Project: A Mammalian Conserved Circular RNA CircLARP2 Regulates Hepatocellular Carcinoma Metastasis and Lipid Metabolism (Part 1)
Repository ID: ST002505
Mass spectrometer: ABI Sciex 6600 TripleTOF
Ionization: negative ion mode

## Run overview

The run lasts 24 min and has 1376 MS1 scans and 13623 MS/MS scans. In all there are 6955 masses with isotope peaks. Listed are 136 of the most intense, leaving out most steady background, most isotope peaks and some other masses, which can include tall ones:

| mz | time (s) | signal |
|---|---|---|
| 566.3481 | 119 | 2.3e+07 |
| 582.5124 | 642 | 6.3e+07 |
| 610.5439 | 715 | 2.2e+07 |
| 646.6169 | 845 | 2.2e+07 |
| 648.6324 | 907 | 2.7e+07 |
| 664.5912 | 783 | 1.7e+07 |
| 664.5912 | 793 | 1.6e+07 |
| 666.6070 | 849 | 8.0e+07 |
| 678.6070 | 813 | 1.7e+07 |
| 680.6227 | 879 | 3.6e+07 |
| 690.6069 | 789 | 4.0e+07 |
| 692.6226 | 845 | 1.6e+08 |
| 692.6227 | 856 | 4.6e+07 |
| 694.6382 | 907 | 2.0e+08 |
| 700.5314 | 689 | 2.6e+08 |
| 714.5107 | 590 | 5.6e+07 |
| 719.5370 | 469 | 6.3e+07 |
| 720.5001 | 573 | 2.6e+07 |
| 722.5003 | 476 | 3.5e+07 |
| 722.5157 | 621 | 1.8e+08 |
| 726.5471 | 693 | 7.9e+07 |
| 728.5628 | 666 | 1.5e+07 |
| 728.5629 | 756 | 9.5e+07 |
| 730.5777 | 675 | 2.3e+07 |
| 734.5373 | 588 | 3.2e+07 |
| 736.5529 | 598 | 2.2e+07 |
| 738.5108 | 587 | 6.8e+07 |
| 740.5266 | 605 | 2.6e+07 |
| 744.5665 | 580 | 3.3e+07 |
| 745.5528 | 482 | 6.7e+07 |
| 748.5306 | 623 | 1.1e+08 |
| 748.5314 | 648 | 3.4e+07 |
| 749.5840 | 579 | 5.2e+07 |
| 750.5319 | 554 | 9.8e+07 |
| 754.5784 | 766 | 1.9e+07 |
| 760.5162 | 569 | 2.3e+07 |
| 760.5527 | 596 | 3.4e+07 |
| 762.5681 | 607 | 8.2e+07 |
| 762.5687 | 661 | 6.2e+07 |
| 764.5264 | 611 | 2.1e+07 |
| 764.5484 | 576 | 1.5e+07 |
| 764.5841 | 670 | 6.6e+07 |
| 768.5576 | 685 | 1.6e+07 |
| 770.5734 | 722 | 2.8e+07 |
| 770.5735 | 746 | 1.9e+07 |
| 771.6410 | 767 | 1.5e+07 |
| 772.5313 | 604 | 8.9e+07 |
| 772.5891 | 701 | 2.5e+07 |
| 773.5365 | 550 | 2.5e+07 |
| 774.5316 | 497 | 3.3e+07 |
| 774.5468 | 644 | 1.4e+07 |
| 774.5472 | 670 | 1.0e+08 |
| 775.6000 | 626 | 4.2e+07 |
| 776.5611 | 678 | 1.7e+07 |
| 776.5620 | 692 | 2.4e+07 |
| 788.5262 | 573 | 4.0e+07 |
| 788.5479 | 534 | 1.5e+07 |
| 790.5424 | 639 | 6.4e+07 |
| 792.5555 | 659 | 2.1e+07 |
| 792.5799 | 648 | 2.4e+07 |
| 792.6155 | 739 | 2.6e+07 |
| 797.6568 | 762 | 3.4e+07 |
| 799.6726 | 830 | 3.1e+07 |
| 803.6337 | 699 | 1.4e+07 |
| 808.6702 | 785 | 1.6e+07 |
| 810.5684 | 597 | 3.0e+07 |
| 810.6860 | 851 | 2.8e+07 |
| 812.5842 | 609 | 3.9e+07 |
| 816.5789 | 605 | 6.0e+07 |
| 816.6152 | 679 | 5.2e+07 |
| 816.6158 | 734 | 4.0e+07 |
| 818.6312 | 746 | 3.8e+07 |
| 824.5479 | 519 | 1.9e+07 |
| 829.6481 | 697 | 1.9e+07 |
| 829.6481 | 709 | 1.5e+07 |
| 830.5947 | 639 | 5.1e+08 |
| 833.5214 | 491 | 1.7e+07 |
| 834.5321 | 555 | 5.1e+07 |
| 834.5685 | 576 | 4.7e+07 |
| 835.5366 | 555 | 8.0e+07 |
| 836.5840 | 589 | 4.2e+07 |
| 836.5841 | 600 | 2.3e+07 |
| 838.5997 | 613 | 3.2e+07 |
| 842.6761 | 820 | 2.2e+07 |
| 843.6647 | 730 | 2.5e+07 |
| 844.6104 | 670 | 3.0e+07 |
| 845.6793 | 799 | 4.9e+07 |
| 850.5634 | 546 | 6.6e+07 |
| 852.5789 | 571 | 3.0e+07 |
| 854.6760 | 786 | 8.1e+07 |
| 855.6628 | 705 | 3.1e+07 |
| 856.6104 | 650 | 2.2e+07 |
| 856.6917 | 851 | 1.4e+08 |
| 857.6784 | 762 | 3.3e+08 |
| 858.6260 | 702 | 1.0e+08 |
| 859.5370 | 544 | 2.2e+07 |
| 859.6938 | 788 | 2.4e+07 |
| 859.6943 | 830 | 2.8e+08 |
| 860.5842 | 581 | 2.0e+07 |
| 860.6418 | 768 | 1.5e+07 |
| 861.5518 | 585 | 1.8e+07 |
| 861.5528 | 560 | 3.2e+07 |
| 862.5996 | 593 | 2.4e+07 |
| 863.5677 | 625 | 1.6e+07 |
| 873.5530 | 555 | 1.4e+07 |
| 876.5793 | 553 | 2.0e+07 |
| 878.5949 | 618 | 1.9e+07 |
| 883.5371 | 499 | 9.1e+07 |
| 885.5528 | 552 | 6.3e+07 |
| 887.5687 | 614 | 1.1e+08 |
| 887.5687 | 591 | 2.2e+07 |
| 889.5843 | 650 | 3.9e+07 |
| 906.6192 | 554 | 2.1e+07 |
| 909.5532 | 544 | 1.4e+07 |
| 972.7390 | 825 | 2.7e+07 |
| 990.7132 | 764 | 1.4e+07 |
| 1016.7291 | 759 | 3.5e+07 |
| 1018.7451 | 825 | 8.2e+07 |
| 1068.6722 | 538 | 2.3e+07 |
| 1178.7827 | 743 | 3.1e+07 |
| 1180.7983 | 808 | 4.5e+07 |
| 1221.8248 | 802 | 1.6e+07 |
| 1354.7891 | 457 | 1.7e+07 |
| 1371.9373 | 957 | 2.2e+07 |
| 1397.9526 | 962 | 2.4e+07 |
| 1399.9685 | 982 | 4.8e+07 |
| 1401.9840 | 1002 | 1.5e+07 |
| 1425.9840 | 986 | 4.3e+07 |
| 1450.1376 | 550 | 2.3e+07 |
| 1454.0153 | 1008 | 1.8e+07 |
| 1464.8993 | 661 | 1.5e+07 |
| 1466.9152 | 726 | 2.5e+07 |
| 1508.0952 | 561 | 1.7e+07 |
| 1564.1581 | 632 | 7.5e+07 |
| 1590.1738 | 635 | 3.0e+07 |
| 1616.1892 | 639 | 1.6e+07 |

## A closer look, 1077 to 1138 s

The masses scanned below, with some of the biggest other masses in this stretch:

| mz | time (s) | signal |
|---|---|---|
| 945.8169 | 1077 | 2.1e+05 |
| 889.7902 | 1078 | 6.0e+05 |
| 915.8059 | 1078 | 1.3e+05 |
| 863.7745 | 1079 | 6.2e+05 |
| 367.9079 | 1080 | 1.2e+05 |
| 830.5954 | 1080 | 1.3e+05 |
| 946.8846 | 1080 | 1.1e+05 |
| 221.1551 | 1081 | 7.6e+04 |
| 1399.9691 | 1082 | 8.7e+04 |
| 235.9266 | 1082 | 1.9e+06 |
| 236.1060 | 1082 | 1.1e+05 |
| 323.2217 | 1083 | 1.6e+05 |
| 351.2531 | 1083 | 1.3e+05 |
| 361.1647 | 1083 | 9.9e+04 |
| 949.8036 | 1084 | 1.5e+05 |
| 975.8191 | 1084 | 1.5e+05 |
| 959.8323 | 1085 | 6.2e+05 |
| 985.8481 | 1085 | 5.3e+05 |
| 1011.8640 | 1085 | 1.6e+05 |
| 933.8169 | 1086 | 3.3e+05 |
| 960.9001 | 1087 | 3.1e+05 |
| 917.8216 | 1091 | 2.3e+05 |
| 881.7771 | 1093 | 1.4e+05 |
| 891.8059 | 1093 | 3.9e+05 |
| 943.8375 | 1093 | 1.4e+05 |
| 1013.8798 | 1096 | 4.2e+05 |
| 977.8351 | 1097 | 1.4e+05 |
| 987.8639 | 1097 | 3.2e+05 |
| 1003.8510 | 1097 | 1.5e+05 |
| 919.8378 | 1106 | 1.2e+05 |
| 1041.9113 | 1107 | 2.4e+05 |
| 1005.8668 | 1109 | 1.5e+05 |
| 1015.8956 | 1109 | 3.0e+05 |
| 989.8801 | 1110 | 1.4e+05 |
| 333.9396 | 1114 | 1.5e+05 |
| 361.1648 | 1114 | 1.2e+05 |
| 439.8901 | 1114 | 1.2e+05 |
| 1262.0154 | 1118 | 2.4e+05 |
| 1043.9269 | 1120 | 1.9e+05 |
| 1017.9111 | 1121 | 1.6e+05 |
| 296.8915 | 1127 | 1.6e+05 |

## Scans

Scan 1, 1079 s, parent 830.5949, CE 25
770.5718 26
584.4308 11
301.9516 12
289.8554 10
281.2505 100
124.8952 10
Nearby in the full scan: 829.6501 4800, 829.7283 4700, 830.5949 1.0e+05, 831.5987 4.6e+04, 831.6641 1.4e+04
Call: Assigned product ions: 770.5718 C43H81NO8P-, 281.2505 C18H33O2-. Level 3: PC 18:1_18:1 | C44H84NO8P | [M+HCOO]-.

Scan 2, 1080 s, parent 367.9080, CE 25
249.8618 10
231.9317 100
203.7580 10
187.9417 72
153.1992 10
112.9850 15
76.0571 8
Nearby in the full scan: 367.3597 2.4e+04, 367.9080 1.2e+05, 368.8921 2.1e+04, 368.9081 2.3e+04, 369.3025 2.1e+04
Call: Likely inorganic or metal-containing ion.

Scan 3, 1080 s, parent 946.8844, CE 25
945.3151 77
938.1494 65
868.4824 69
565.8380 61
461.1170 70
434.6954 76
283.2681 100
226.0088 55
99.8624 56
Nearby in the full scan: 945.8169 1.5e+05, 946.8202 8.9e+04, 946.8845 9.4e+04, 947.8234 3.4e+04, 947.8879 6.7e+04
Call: Ion formula probably C60H116NO6-. A better scan would help confirm this. Much of the strong signal is not assigned to this ion.

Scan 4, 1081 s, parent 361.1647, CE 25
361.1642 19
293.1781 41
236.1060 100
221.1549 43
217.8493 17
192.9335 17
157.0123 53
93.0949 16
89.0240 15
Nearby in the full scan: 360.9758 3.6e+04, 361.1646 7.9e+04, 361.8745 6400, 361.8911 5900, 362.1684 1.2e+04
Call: Likely formula C17H26O4 ([M-H+HCOONa]-, ion C18H26NaO6-). Another ion of the same compound would help confirm this.

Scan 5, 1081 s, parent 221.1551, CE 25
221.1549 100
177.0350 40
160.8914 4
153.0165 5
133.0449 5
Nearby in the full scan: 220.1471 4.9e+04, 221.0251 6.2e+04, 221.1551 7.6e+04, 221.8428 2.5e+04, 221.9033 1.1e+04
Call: Composition C14H21O2-; not identified further. May be an in-source fragment. The spectrum may be mixed.

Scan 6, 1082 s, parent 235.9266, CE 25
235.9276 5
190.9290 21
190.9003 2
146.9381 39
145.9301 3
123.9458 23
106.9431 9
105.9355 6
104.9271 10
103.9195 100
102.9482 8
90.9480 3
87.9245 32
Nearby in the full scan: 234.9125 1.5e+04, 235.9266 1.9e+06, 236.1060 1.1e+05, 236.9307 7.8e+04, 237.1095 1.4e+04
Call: Likely inorganic or metal-containing ion.

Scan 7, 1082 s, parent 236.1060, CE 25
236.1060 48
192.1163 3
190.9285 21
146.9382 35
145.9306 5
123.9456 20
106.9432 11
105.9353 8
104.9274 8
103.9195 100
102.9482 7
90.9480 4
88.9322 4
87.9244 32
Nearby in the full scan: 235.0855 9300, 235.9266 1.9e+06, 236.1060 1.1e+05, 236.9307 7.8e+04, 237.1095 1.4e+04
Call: Likely inorganic or metal-containing ion. The spectrum may be mixed.

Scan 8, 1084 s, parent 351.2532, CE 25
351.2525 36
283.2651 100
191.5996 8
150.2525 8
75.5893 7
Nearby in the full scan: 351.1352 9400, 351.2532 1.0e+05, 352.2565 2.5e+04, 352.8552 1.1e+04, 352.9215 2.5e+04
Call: Ion formula probably C19H36NaO4-. Another ion of the same compound would help confirm this.

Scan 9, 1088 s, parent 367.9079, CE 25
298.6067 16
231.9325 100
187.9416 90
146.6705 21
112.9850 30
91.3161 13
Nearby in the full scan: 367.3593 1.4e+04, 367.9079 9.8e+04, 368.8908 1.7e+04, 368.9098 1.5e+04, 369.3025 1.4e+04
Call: Likely inorganic or metal-containing ion.

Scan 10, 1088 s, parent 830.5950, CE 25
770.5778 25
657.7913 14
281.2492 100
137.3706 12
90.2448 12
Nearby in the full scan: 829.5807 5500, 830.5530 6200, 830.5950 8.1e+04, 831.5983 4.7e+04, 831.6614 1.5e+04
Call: Likely the lipid PC 36:2 (C44H84NO8P, [M+HCOO]-).

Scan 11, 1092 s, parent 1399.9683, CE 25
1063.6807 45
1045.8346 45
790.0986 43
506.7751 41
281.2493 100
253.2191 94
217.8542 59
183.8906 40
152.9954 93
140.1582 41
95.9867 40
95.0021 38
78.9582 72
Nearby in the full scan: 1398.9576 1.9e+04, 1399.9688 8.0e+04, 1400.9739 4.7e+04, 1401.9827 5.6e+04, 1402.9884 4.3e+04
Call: Ion formula probably C77H141O17P2-. A better scan would help confirm this.

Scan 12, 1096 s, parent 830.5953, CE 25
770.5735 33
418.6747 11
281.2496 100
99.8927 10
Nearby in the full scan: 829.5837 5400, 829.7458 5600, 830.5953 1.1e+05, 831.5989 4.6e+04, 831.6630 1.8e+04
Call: Precursor loses C2H4O2 to 770.5735. Assigned product ions: 770.5735 C43H81NO8P-, 281.2496 C18H33O2-. Likely formula C44H84NO8P ([M+HCOO]-, ion C45H85NO10P-). Likely class: Glycerophospholipids.

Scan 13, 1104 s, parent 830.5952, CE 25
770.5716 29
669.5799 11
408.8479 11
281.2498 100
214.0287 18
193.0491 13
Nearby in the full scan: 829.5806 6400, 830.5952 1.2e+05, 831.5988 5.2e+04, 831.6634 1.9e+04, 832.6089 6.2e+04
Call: PC 18:1_18:1, C44H84NO8P, [M+HCOO]-; phosphatidylcholine by its class-specific fragments.

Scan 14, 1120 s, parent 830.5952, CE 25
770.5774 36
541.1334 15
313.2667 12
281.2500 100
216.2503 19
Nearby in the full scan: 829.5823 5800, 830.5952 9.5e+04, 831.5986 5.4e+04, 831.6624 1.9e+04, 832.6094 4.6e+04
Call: PC 18:1_18:1, C44H84NO8P, [M+HCOO]-; phosphatidylcholine by its class-specific fragments.

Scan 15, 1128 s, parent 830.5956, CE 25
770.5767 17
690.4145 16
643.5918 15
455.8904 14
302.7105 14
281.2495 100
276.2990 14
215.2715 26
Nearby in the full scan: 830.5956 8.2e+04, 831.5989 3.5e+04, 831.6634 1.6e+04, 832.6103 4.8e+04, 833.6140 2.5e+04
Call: Fragments are those of a phosphatidylcholine. Mass fits PC 18:1_18:1, C44H84NO8P, as [M+HCOO]-. Chain lengths come from the fragments; sn-positions and double-bond positions are open.

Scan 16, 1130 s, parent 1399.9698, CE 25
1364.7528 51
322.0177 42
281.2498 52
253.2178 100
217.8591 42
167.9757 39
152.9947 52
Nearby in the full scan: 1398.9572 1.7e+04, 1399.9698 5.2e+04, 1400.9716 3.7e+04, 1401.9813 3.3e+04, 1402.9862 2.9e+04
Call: Assigned product ions: 281.2498 C18H33O2-, 253.2178 C16H29O2-. Ion formula probably C77H141O17P2-.

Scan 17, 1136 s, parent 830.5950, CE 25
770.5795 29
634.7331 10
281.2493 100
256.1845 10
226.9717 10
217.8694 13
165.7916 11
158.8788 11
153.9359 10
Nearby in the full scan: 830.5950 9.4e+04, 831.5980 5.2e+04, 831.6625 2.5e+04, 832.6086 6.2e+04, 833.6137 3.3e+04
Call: Likely the lipid PC 36:2 (C44H84NO8P, [M+HCOO]-).

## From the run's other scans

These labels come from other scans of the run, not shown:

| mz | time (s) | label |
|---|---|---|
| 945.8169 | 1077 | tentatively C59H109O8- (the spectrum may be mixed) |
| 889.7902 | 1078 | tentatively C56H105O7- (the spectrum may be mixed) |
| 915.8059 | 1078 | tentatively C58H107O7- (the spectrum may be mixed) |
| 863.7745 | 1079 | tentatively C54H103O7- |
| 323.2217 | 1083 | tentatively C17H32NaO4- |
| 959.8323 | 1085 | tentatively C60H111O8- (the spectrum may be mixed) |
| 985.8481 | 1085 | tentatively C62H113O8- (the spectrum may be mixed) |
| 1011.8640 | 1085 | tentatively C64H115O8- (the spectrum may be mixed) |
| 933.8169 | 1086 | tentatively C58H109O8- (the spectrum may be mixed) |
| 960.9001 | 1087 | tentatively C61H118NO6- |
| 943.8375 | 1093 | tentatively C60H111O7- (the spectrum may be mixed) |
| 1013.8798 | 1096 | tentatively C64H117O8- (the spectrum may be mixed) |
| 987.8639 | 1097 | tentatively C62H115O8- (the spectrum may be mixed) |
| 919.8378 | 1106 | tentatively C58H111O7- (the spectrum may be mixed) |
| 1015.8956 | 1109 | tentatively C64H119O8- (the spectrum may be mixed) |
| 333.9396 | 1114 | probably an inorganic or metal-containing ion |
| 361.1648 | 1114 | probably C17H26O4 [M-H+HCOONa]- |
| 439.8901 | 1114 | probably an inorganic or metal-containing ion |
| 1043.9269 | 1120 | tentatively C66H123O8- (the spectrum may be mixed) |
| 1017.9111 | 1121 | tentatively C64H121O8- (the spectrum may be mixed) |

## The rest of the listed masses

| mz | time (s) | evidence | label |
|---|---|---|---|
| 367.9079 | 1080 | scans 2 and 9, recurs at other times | probably an inorganic or metal-containing ion (perhaps background, or a peak's tail) |
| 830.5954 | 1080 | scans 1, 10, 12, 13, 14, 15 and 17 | PC 18:1_18:1, C44H84NO8P [M+HCOO]- |
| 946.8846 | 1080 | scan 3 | tentatively C60H116NO6- (the spectrum may be mixed) |
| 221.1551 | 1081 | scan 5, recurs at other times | probably C14H21O2- (the spectrum may be mixed) (perhaps background, or a peak's tail) |
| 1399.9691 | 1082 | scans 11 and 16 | tentatively C77H141O17P2- |
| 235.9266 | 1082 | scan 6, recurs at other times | probably an inorganic or metal-containing ion (perhaps background, or a peak's tail) |
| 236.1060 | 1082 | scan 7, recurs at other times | probably an inorganic or metal-containing ion (perhaps background, or a peak's tail) |
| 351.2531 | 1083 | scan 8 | tentatively C19H36NaO4- |
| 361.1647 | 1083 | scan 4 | probably C17H26O4 [M-H+HCOONa]- |
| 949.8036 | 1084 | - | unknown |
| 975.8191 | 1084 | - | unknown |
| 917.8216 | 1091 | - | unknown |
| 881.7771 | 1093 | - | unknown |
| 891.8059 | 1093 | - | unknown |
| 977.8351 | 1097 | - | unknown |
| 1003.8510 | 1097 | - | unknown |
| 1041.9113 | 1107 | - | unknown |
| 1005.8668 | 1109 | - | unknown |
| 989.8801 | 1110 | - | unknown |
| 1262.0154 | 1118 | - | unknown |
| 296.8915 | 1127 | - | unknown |